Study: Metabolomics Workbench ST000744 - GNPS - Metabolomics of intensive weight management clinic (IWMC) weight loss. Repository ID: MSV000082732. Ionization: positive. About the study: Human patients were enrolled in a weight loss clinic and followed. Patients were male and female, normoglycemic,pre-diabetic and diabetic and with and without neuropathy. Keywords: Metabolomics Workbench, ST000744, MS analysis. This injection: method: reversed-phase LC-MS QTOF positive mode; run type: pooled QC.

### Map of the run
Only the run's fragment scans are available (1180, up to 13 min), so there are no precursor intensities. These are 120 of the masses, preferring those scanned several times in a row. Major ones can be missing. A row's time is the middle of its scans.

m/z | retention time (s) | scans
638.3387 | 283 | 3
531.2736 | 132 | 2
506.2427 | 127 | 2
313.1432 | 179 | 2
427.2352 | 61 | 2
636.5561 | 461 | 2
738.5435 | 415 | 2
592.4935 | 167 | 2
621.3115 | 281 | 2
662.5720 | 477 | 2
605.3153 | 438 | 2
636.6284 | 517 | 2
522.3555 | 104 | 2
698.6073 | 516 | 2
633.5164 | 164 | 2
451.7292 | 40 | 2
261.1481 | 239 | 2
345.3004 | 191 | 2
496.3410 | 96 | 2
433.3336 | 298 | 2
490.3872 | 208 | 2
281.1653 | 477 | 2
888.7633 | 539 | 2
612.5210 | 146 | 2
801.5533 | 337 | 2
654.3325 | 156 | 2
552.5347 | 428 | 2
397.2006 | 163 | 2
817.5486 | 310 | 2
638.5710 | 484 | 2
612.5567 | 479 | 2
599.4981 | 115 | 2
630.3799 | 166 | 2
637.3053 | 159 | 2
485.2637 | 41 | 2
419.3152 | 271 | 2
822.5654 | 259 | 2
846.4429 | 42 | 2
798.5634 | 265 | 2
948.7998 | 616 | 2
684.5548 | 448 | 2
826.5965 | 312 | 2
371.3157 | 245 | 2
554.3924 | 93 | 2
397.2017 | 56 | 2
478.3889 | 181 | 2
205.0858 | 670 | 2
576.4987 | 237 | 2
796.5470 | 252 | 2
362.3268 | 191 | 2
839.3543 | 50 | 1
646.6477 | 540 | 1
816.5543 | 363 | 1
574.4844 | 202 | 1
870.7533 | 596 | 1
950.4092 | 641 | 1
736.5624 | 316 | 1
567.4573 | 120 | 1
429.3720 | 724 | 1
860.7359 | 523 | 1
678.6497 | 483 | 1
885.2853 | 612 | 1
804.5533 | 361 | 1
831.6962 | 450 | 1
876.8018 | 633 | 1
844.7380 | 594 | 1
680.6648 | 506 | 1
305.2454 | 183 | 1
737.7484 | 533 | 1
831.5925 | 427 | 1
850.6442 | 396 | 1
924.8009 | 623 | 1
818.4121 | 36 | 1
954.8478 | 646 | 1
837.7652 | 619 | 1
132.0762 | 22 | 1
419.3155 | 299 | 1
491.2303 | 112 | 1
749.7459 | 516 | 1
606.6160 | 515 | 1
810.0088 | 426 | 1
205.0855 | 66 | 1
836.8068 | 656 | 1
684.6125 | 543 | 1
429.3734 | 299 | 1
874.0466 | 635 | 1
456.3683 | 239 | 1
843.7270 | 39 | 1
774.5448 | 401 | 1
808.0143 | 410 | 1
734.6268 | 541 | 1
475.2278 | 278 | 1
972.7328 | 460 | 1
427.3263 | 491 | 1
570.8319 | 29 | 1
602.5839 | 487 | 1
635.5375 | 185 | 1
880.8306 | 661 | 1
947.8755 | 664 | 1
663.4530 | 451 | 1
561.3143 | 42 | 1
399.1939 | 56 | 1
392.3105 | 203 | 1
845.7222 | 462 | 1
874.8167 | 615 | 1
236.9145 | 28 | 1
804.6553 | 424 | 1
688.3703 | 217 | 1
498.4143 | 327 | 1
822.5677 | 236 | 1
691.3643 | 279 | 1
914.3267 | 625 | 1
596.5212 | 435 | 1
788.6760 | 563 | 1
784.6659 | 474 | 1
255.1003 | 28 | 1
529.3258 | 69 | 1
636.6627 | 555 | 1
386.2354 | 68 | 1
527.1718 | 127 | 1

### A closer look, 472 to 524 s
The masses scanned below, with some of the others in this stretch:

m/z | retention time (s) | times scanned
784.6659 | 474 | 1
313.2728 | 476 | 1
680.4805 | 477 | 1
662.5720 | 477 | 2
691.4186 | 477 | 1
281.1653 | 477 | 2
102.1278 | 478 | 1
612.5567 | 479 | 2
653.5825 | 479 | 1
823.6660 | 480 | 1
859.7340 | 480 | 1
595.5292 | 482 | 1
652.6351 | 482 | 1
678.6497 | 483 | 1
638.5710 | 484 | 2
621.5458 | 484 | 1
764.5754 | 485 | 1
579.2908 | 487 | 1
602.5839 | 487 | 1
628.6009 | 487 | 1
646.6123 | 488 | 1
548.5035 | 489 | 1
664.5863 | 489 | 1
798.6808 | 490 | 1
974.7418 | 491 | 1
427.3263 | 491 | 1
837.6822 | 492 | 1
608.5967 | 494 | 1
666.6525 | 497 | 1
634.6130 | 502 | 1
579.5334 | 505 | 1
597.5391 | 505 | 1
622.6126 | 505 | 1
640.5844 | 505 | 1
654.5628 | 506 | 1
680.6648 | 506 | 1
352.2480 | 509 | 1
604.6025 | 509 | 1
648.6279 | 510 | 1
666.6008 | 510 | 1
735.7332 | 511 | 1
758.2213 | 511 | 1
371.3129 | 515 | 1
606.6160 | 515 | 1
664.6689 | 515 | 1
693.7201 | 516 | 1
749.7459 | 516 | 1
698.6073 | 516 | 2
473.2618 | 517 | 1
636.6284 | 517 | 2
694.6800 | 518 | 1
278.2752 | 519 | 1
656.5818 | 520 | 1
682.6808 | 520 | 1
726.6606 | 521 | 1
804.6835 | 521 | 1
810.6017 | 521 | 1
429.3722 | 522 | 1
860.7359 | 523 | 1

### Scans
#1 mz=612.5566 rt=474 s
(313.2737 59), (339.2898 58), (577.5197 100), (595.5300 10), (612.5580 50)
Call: Fragments are those of a diacylglycerol. Mass fits DG 16:0_18:1, C37H70O5, as [M+NH4]+.
Peak formulas, by exact mass:
313.2737 C19H37O3+
339.2898 C21H39O3+
577.5197 C37H69O4+ loss of H2O + NH3
595.5300 C37H71O5+ loss of NH3
612.5580 precursor

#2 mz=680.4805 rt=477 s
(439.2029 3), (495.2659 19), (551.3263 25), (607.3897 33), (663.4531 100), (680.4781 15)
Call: [M+NH4]+ of C42H63O4P, probably Tris(2,4-di-tert-butylphenyl)phosphate, CC(C)(C)c1ccc(OP(=O)(Oc2ccc(C(C)(C)C)cc2C(C)(C)C)Oc2ccc(C(C)(C)C)cc2C(C)(C)C)c(C(C)(C)C)c1. Likely class: Organic phosphoric acids and derivatives.
Possible structures for C42H63O4P [M+NH4]+ (probability):
Tris(2,4-di-tert-butylphenyl)phosphate, CC(C)(C)c1ccc(OP(=O)(Oc2ccc(C(C)(C)C)cc2C(C)(C)C)Oc2ccc(C(C)(C)C)cc2C(C)(C)C)c(C(C)(C)C)c1 0.73
tris(3,5-ditert-butylphenyl) phosphate, CC(C)(C)c1cc(OP(=O)(Oc2cc(C(C)(C)C)cc(C(C)(C)C)c2)Oc2cc(C(C)(C)C)cc(C(C)(C)C)c2)cc(C(C)(C)C)c1 0.04
not listed 0.23
Peak formulas, by exact mass:
495.2659 C30H40O4P+
551.3263 C34H48O4P+
607.3897 C38H56O4P+ loss of C4H11N
663.4531 C42H64O4P+ loss of NH3
680.4781 precursor

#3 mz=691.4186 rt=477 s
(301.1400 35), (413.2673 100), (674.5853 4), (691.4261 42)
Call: Ion C40H60NaO8+, likely [M+Na]+ of C40H60O8; structure open.
Peak formulas, by exact mass:
301.1400 C16H22NaO4+

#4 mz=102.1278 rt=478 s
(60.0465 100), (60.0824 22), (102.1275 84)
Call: Tentative composition C6H16N+. Much of the strong signal is not assigned to this ion.

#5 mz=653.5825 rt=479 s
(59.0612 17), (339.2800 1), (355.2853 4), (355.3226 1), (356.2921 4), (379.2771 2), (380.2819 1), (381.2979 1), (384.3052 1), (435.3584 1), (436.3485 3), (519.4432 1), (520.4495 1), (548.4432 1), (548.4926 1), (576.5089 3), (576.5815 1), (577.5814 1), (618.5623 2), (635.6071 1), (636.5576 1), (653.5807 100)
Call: Ranked ion formulas (unconfirmed): C39H77N2O5+ 0.79. If C39H77N2O5+: assigned ions: 381.2979 C23H41O4+, 355.2853 C21H39O4+, 339.2800 C23H35N2+, 59.0612 C2H7N2+. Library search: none.

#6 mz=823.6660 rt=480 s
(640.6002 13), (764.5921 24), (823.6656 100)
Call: Ion C46H93N2NaO6P+, likely [M+Na]+ of C46H93N2O6P; structure open.
Peak formulas, by exact mass:
764.5921 C43H84NNaO6P+ loss of C3H9N
823.6656 precursor

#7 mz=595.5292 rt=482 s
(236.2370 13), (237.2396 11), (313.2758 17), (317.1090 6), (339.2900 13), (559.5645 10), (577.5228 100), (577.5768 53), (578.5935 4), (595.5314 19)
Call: Comes out with scan 1, and together they fit one molecule, C37H70O5, as [M+NH4]+ there and [M+H]+ here. The ion is then C37H71O5+.

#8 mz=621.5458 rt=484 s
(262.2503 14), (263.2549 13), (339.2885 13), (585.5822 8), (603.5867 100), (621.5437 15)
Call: Tentative composition C39H73O5+. Much of the strong signal is not assigned to this ion.

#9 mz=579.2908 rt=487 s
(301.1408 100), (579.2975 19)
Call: Tentative composition C32H44NaO8+.
Peak formulas, by exact mass:
301.1408 C16H22NaO4+
579.2975 precursor

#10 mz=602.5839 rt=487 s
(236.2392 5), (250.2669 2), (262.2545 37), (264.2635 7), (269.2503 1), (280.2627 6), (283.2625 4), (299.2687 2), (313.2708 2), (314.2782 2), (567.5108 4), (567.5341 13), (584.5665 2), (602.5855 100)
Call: Tentative composition C40H76NO2+. A better scan would help confirm this.

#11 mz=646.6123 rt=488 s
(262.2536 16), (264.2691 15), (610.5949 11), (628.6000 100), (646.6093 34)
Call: Ion C42H80NO3+, likely [M+H]+ of C42H79NO3; structure open. Likely class: Sphingolipids.
Peak formulas, by exact mass:
262.2536 C18H32N+
264.2691 C18H34N+
628.6000 C42H78NO2+ loss of H2O
646.6093 precursor

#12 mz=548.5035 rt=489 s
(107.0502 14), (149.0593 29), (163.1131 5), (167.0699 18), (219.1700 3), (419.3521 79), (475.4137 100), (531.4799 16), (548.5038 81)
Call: Composition C35H66NO3+; not identified further.
Peak formulas, by exact mass:
149.0593 C9H9O2+
167.0699 C9H11O3+
419.3521 C27H47O3+
475.4137 C31H55O3+ loss of C4H11N
548.5038 precursor

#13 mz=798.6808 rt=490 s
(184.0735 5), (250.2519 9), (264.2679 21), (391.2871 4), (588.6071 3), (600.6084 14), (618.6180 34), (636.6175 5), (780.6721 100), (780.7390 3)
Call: Ion C47H92NO8+, likely [M+H]+ of C47H91NO8; structure open.
Peak formulas, by exact mass:
250.2519 C17H32N+
264.2679 C18H34N+
600.6084 C41H78NO+
618.6180 C41H80NO2+
780.6721 C47H90NO7+ loss of H2O

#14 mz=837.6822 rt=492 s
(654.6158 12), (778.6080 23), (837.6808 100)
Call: Likely the lipid SM 42:1;O2 (C47H95N2O6P, [M+Na]+).
Peak formulas, by exact mass:
778.6080 C44H86NNaO6P+ loss of C3H9N
837.6808 precursor

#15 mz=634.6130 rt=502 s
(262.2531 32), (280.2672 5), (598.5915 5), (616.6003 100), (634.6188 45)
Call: Ion C41H80NO3+, likely [M+H]+ of C41H79NO3; structure open.
Peak formulas, by exact mass:
262.2531 C18H32N+
598.5915 C41H76NO+ loss of 2 H2O
616.6003 C41H78NO2+ loss of H2O
634.6188 precursor

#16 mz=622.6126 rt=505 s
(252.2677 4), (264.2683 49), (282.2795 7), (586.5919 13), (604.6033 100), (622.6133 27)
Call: The fragments point to ceramide: Cer 18:1;O2/22:0, C40H79NO3, [M+H]+.
Peak formulas, by exact mass:
252.2677 C17H34N+
264.2683 C18H34N+
282.2795 C18H36NO+
586.5919 C40H76NO+ loss of 2 H2O
604.6033 C40H78NO2+ loss of H2O
622.6133 precursor

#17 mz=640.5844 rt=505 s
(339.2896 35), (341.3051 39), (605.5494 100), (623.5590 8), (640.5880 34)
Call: Lipid: DG 18:0_18:1 (C39H74O5, [M+NH4]+).
Peak formulas, by exact mass:
339.2896 C21H39O3+
341.3051 C21H41O3+
605.5494 C39H73O4+ loss of H2O + NH3
623.5590 C39H75O5+ loss of NH3
640.5880 precursor

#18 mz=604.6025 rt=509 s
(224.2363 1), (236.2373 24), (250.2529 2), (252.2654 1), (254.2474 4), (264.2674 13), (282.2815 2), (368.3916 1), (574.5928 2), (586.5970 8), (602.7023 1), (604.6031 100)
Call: Comes out with scan 16, and together they fit one molecule, C40H79NO3, as [M+H]+ there and [M+H-H2O]+ here. The ion is then C40H78NO2+.
Peak formulas, by exact mass:
224.2363 C15H30N+
236.2373 C16H30N+
250.2529 C17H32N+
254.2474 C16H32NO+
264.2674 C18H34N+
574.5928 C39H76NO+ loss of CH2O
604.6031 precursor

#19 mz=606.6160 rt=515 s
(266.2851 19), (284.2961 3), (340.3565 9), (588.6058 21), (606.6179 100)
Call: Composition C40H80NO2+; not identified further.
Peak formulas, by exact mass:
266.2851 C18H36N+
340.3565 C22H46NO+
588.6058 C40H78NO+ loss of H2O
606.6179 precursor

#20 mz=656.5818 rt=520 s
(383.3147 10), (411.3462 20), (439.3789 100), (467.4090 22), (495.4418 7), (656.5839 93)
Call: Lipid: TG 36:0 (C39H74O6, [M+NH4]+). Only the total of carbons and double bonds is known.
Peak formulas, by exact mass:
383.3147 C23H43O4+
411.3462 C25H47O4+
439.3789 C27H51O4+
467.4090 C29H55O4+
495.4418 C31H59O4+
656.5839 precursor

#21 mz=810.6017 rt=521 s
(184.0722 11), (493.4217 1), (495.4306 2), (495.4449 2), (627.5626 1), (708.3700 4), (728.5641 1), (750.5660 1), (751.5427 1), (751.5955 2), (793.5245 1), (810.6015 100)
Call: Fragments are those of a phosphatidylcholine. Mass fits PC 38:4, C46H84NO8P, as [M+H]+.
Peak formulas, by exact mass:
184.0722 C5H15NO4P+
493.4217 C31H57O4+
495.4449 C34H57NO+•
810.6015 precursor

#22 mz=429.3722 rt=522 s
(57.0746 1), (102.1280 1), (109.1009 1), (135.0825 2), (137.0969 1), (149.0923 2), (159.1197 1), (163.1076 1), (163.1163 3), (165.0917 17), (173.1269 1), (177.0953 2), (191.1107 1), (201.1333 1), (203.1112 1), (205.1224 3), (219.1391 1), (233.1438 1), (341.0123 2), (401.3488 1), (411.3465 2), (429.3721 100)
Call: Composition C29H49O2+; not identified further.
Peak formulas, by exact mass:
109.1009 C8H13+
165.0917 C10H13O2+
205.1224 C13H17O2+
429.3721 precursor

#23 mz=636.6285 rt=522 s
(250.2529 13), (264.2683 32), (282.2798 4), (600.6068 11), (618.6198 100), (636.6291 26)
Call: ceramide; Cer 41:1;O2; C41H81NO3; [M+H]+.
Peak formulas, by exact mass:
250.2529 C17H32N+
264.2683 C18H34N+
282.2798 C18H36NO+
600.6068 C41H78NO+ loss of 2 H2O
618.6198 C41H80NO2+ loss of H2O
636.6291 precursor

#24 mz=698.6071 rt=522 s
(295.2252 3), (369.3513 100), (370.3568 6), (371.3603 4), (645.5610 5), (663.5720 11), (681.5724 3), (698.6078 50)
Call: Ion C45H80NO4+, likely [M+NH4]+ of C45H76O4; structure open. Likely class: Steroids and steroid derivatives.
Peak formulas, by exact mass:
369.3513 C27H45+
645.5610 C45H73O2+ loss of 2 H2O + NH3
663.5720 C45H75O3+ loss of H2O + NH3
698.6078 precursor

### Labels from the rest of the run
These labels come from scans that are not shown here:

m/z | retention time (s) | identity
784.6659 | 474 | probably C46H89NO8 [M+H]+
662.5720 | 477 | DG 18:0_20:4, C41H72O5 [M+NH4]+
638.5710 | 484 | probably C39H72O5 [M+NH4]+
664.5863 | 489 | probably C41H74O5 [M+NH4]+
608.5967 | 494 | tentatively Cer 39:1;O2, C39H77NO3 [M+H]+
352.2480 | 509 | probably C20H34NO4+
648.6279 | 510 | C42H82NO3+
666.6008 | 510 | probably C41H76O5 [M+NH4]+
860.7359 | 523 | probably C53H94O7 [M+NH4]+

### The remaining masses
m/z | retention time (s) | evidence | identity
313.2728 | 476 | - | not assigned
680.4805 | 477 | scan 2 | likely Tris(2,4-di-tert-butylphenyl)phosphate, C42H63O4P [M+NH4]+, usually a lab contaminant
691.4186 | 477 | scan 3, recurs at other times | probably C40H60O8 [M+Na]+ (perhaps background, or a peak's tail)
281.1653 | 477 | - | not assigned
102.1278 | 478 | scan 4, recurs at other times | tentatively C6H16N+ (the spectrum may be mixed) (perhaps background, or a peak's tail)
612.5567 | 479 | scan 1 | DG 16:0_18:1, C37H70O5 [M+NH4]+
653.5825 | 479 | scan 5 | not assigned
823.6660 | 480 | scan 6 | probably C46H93N2O6P [M+Na]+
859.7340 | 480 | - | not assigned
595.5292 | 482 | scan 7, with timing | probably [M+H]+ of the molecule that gives 612.5567 (DG 16:0_18:1)
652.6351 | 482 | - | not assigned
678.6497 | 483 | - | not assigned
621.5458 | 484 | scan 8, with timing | probably [M+H]+ of the molecule that gives 638.5710 (C39H72O5)
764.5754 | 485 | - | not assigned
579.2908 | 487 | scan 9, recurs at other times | tentatively C32H44NaO8+ (perhaps background, or a peak's tail)
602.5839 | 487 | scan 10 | tentatively C40H76NO2+
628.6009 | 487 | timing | probably [M+H-H2O]+ of the molecule that gives 646.6123 (C42H79NO3)
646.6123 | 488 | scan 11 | probably C42H79NO3 [M+H]+
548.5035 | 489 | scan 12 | C35H66NO3+
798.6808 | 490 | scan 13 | probably C47H91NO8 [M+H]+
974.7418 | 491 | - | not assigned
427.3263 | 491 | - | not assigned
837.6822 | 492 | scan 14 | likely SM 42:1;O2, C47H95N2O6P [M+Na]+
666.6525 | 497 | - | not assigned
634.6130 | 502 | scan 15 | probably C41H79NO3 [M+H]+
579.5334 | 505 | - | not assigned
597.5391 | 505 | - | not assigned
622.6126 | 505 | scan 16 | Cer 18:1;O2/22:0, C40H79NO3 [M+H]+
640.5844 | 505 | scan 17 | DG 18:0_18:1, C39H74O5 [M+NH4]+
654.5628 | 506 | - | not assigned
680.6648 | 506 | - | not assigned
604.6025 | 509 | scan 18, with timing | probably [M+H-H2O]+ of the molecule that gives 622.6126 (Cer 18:1;O2/22:0)
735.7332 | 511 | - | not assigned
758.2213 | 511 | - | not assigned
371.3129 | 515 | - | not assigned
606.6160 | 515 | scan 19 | C40H80NO2+
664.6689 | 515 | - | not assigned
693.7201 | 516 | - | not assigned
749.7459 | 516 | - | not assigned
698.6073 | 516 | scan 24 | probably C45H76O4 [M+NH4]+
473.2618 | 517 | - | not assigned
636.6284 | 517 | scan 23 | Cer 41:1;O2, C41H81NO3 [M+H]+
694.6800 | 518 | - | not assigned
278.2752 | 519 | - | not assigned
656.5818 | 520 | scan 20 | TG 36:0, C39H74O6 [M+NH4]+
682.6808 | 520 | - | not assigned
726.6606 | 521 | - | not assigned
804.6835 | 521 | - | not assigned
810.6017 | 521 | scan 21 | PC 38:4, C46H84NO8P [M+H]+
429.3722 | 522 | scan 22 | C29H49O2+

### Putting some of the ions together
- At 479 s, 2 masses probably come from one molecule, DG 16:0_18:1 (C37H70O5): 612.5567 [M+NH4]+ and 595.5292 [M+H]+.
- At 484 s, 2 masses probably come from one molecule, C39H72O5: 638.5710 [M+NH4]+ and 621.5458 [M+H]+.
- At 488 s, 2 masses probably come from one molecule, C42H79NO3: 646.6123 [M+H]+ and 628.6009 [M+H-H2O]+.
- At 505 s, 2 masses probably come from one molecule, Cer 18:1;O2/22:0 (C40H79NO3): 622.6126 [M+H]+ and 604.6025 [M+H-H2O]+.